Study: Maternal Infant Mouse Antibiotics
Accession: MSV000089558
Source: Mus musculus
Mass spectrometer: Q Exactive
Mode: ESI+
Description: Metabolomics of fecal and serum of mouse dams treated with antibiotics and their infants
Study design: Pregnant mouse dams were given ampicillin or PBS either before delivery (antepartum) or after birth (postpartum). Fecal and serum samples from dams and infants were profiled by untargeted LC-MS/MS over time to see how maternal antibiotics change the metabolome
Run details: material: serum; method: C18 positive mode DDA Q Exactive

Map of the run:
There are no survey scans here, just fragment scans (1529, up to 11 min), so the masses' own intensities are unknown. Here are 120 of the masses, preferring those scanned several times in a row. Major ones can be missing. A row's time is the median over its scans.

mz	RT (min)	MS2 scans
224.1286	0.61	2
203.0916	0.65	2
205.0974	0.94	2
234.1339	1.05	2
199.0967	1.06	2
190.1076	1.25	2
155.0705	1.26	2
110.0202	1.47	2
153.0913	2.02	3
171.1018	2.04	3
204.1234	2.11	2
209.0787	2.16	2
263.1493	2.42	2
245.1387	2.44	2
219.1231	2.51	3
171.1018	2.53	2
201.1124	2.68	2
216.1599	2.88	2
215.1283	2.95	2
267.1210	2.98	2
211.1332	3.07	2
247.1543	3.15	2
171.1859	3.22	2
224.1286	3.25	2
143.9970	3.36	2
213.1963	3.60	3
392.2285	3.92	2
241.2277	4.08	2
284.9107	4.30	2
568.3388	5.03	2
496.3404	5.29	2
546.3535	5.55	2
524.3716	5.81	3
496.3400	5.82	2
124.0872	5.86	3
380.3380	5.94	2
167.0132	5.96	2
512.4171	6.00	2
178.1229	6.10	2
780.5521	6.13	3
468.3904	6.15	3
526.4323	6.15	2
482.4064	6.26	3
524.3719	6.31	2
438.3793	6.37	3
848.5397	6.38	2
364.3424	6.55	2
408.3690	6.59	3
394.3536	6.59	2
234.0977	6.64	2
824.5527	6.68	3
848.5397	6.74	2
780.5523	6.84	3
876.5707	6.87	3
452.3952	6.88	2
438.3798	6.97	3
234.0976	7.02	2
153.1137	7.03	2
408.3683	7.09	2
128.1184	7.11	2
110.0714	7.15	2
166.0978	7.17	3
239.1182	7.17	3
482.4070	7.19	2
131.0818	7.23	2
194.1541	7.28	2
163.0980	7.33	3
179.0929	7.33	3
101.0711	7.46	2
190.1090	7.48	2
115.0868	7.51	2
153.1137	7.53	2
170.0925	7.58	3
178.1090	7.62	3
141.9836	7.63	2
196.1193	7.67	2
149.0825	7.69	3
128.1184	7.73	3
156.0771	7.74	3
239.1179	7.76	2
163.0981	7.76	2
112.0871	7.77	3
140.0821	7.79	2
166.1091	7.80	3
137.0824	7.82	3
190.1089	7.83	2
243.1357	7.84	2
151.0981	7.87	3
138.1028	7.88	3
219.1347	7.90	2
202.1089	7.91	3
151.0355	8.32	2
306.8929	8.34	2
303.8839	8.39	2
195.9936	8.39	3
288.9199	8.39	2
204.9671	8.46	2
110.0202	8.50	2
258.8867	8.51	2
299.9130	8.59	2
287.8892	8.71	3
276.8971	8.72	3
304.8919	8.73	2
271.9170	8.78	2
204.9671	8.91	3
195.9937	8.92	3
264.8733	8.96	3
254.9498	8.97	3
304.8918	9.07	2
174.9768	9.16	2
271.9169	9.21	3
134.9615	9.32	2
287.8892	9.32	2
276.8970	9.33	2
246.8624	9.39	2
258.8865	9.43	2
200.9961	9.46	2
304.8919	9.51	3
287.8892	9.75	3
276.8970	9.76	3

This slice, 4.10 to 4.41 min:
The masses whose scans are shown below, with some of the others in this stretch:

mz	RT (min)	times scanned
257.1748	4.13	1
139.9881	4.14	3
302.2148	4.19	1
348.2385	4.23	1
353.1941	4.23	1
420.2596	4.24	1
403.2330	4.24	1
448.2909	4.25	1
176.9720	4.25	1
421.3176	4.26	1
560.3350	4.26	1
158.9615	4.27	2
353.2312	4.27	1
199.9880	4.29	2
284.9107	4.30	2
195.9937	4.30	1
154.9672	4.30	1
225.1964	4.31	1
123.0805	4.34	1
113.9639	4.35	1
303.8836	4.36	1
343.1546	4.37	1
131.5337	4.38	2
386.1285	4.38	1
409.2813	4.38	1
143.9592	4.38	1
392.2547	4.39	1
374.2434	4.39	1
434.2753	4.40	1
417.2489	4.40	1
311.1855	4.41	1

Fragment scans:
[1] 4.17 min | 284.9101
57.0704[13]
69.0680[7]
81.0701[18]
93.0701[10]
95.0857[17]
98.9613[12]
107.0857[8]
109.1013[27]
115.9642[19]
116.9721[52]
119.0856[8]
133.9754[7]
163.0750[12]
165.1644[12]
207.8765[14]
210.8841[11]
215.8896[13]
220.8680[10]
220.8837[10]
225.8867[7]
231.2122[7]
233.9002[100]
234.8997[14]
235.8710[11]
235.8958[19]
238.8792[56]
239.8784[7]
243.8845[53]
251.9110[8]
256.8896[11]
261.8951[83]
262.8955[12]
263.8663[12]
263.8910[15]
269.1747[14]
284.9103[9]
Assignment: Reads as inorganic or metal-containing ion. Estimated probability 0.80.

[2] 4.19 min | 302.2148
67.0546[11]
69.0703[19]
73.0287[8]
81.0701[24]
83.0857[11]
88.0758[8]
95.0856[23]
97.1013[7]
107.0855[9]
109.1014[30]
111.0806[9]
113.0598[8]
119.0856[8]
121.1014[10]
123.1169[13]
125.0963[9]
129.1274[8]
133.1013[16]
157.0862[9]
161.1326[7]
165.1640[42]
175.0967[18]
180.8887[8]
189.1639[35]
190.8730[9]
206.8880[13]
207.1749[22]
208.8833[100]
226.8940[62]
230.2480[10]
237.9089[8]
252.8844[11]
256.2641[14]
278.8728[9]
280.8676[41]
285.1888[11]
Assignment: Losses from the precursor: NH3 to 285.1888. Small ions: 165.1640 C12H21+, 129.1274 C8H17O+, 125.0963 C8H13O+, 123.1169 C9H15+, 113.0598 C6H9O2+, 111.0806 C7H11O+, 109.1014 C8H13+, 97.1013 C7H13+, 95.0856 C7H11+, 88.0758 C4H10NO+, 83.0857 C6H11+, 81.0701 C6H9+, 73.0287 C3H5O2+, 69.0703 C5H9+, 67.0546 C5H7+.

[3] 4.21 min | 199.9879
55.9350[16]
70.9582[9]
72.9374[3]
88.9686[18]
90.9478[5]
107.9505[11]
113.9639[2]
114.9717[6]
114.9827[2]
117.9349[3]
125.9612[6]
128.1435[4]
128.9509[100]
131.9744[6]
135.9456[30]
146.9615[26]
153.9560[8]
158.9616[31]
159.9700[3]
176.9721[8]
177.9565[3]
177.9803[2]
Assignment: Reads as inorganic or metal-containing ion. Estimated probability 0.80.

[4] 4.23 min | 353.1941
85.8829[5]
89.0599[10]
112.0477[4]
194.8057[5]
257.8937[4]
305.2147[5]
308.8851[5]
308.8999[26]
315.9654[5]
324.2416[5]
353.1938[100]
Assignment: Composition C17H30NaO6+; not identified further. This ion alone may not settle the call.

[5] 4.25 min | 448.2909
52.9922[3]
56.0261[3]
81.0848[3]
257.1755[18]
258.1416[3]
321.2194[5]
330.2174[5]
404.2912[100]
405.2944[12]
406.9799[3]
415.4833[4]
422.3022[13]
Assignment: Best ion formula, uncertain: C22H42NO8+. A better scan would help confirm this. Much of the strong signal is not assigned to this ion.

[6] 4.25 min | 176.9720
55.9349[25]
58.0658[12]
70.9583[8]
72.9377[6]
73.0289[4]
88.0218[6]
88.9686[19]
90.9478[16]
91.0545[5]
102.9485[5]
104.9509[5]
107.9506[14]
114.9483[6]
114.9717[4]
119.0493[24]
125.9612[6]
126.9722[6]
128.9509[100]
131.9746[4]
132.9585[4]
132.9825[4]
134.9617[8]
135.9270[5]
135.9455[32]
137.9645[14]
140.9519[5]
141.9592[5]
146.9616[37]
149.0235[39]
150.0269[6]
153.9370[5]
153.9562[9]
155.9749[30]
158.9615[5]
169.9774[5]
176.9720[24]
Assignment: Reads as inorganic or metal-containing ion. A better scan would help confirm this. Estimated probability 0.78.

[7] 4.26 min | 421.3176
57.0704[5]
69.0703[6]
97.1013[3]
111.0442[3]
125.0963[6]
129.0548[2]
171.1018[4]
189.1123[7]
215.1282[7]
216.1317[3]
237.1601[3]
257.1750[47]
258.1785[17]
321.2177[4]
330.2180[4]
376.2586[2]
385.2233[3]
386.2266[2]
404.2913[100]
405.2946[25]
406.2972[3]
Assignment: Losses from the precursor: NH3 to 404.2913. Small ions: 125.0963 C8H13O+, 69.0703 C5H9+.

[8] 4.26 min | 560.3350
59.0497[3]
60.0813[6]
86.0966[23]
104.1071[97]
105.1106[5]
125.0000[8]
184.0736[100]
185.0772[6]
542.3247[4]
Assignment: Likely formula C28H50NO8P ([M+H]+, ion C28H51NO8P+). Estimated probability 0.97. Class: Glycerophospholipids.
Annotated peaks: 60.0813 C3H10N+ | 86.0966 C5H12N+ | 104.1071 C5H14NO+ | 125.0000 C2H6O4P+ | 184.0736 C5H15NO4P+

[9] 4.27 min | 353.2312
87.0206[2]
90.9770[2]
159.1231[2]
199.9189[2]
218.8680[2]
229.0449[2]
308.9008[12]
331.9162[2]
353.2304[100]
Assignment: Best ion formula, uncertain: C18H34NaO5+. A better scan would help confirm this.

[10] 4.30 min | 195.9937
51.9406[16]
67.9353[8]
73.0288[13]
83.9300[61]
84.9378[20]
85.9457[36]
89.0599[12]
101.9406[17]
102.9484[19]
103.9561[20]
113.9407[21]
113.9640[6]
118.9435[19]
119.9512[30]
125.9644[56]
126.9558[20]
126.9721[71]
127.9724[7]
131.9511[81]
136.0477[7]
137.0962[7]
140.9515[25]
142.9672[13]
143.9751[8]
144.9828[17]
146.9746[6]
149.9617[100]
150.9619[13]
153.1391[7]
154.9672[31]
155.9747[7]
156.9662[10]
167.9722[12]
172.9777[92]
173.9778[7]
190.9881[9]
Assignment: Reads as inorganic or metal-containing ion. Estimated probability 0.80.

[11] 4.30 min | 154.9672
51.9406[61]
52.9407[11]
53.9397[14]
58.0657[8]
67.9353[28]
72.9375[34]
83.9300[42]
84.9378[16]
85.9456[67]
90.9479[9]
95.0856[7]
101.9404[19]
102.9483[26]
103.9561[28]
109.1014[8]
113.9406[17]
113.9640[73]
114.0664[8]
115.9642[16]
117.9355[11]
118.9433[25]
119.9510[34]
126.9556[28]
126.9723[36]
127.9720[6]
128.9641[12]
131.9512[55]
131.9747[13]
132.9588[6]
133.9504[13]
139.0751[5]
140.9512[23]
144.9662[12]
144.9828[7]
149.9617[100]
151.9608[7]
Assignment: Reads as inorganic or metal-containing ion. Estimated probability 0.80.

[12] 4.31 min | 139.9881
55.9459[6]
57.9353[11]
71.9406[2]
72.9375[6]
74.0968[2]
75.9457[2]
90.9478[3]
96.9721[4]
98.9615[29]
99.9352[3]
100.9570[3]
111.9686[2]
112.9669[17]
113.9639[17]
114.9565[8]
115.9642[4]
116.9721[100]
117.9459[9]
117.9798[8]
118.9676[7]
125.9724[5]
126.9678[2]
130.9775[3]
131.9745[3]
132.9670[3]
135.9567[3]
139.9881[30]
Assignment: Reads as inorganic or metal-containing ion. Estimated probability 0.80.

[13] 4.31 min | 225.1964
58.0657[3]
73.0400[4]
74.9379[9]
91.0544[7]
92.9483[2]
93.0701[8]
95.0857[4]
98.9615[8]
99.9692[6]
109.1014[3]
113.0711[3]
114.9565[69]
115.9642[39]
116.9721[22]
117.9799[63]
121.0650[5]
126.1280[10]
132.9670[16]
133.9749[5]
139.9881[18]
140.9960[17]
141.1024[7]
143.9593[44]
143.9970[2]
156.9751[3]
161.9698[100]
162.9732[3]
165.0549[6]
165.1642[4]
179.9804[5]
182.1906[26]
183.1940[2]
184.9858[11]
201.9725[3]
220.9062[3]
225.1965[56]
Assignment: Composition C13H25N2O+; not identified further. A better scan would help confirm this. Much of the strong signal is not assigned to this ion.

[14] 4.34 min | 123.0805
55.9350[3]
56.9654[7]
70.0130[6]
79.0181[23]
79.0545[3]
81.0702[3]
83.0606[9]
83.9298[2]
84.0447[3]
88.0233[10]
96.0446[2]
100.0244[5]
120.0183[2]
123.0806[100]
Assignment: Likely formula C8H10O ([M+H]+, ion C8H11O+).

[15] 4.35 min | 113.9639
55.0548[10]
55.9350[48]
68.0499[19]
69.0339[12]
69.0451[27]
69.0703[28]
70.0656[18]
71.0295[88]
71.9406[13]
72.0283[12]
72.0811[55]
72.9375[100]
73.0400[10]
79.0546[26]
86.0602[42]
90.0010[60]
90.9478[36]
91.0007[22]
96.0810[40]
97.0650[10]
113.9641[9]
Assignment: Unassigned.

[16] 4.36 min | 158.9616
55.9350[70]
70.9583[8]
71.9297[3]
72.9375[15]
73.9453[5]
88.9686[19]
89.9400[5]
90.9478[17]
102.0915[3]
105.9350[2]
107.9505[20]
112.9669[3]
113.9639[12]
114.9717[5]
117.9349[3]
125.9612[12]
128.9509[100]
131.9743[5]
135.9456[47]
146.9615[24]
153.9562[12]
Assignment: Reads as salt cluster ion. Estimated probability 0.80.

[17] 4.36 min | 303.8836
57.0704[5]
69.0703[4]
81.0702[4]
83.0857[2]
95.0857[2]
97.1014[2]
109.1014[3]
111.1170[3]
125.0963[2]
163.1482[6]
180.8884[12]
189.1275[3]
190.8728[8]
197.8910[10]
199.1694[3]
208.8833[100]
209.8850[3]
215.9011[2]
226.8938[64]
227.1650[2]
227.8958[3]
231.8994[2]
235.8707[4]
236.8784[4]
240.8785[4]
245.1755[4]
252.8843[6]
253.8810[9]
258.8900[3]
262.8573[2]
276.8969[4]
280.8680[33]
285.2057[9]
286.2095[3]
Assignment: Reads as inorganic or metal-containing ion. Estimated probability 0.80.

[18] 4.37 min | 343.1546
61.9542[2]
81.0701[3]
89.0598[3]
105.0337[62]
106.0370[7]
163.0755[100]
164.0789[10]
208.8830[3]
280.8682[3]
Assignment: [M+H]+ of C20H22O5; best candidate, uncertain: Di(propylene glycol) dibenzoate, CC(COCC(C)OC(=O)c1ccccc1)OC(=O)c1ccccc1. Estimated probability 0.60. Class: Benzene and substituted derivatives.
Annotated peaks: 105.0337 C7H5O+ | 163.0755 C10H11O2+ loss of C10H12O3
Candidates for C20H22O5 [M+H]+, with the chance of each: Di(propylene glycol) dibenzoate, CC(COCC(C)OC(=O)c1ccccc1)OC(=O)c1ccccc1 (60%) | 2-(2-benzoyloxypropoxy)propyl benzoate, CC(COC(=O)c1ccccc1)OCC(C)OC(=O)c1ccccc1 (11%) | 3-(3-benzoyloxypropoxy)propyl benzoate, O=C(OCCCOCCCOC(=O)c1ccccc1)c1ccccc1 (10%) | 2-(1-benzoyloxypropan-2-yloxy)propyl benzoate, CC(COC(=O)c1ccccc1)OC(C)COC(=O)c1ccccc1 (9%) | not listed (10%)

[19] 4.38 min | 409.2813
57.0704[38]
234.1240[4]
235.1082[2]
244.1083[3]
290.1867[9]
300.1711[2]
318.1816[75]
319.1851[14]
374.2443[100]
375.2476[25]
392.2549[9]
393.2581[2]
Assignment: Likely formula C21H33N3O4 ([M+NH4]+, ion C21H37N4O4+). Estimated probability 0.84.
Annotated peaks: 57.0704 C4H9+ | 234.1240 C12H16N3O2+ loss of C9H21NO2 | 290.1867 C16H24N3O2+ loss of C5H13NO2 | 374.2443 C21H32N3O3+ loss of H2O + NH3 | 392.2549 C21H34N3O4+ loss of NH3
Candidates for C21H33N3O4 [M+NH4]+, with the chance of each: CC(C)(C)C(=O)Nc1cc(NC(=O)C(C)(C)C)c(O)c(NC(=O)C(C)(C)C)c1 (in silico) (19%) | not listed (81%)

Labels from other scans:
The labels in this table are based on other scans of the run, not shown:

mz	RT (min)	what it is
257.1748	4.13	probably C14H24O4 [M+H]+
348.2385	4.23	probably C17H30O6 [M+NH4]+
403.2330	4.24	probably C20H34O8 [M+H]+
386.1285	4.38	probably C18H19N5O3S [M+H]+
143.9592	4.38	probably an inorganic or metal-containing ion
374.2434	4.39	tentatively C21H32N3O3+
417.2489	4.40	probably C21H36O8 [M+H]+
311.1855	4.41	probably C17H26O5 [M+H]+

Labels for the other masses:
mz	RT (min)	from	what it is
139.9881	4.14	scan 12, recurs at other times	probably an inorganic or metal-containing ion (perhaps background, or a peak's tail)
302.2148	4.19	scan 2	unknown
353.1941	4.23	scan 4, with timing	probably [M+Na]+ of the molecule that gives 348.2385 (C17H30O6)
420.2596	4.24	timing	probably [M+NH4]+ of the molecule that gives 403.2330 (C20H34O8)
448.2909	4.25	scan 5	tentatively C22H42NO8+ (the spectrum may be mixed)
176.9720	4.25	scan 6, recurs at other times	probably an inorganic or metal-containing ion (perhaps background, or a peak's tail)
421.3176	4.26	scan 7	unknown
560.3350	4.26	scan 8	probably C28H50NO8P [M+H]+
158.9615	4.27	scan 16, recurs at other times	probably a salt cluster ion (perhaps background, or a peak's tail)
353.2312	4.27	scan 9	tentatively C18H34NaO5+
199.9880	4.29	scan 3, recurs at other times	probably an inorganic or metal-containing ion (perhaps background, or a peak's tail)
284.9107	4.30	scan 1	probably an inorganic or metal-containing ion
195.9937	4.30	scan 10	probably an inorganic or metal-containing ion
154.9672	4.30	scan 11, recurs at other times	probably an inorganic or metal-containing ion (perhaps background, or a peak's tail)
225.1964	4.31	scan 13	probably C13H25N2O+ (the spectrum may be mixed)
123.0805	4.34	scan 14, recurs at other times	probably C8H10O [M+H]+ (perhaps background, or a peak's tail)
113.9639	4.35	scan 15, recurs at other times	unknown (perhaps background, or a peak's tail)
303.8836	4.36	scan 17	probably an inorganic or metal-containing ion
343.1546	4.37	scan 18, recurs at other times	tentatively Di(propylene glycol) dibenzoate, C20H22O5 [M+H]+, usually a lab contaminant (perhaps background, or a peak's tail)
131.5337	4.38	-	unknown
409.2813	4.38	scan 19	probably C21H33N3O4 [M+NH4]+
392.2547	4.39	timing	probably [M+H]+ of the molecule that gives 409.2813 (C21H33N3O4)
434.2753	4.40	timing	probably [M+NH4]+ of the molecule that gives 417.2489 (C21H36O8)

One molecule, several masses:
- At 4.23 min, 2 masses probably come from one molecule, C17H30O6: 348.2385 [M+NH4]+ and 353.1941 [M+Na]+.
- At 4.24 min, 2 masses probably come from one molecule, C20H34O8: 403.2330 [M+H]+ and 420.2596 [M+NH4]+.
- At 4.38 min, 2 masses probably come from one molecule, C21H33N3O4: 409.2813 [M+NH4]+ and 392.2547 [M+H]+.
- At 4.40 min, 2 masses probably come from one molecule, C21H36O8: 417.2489 [M+H]+ and 434.2753 [M+NH4]+.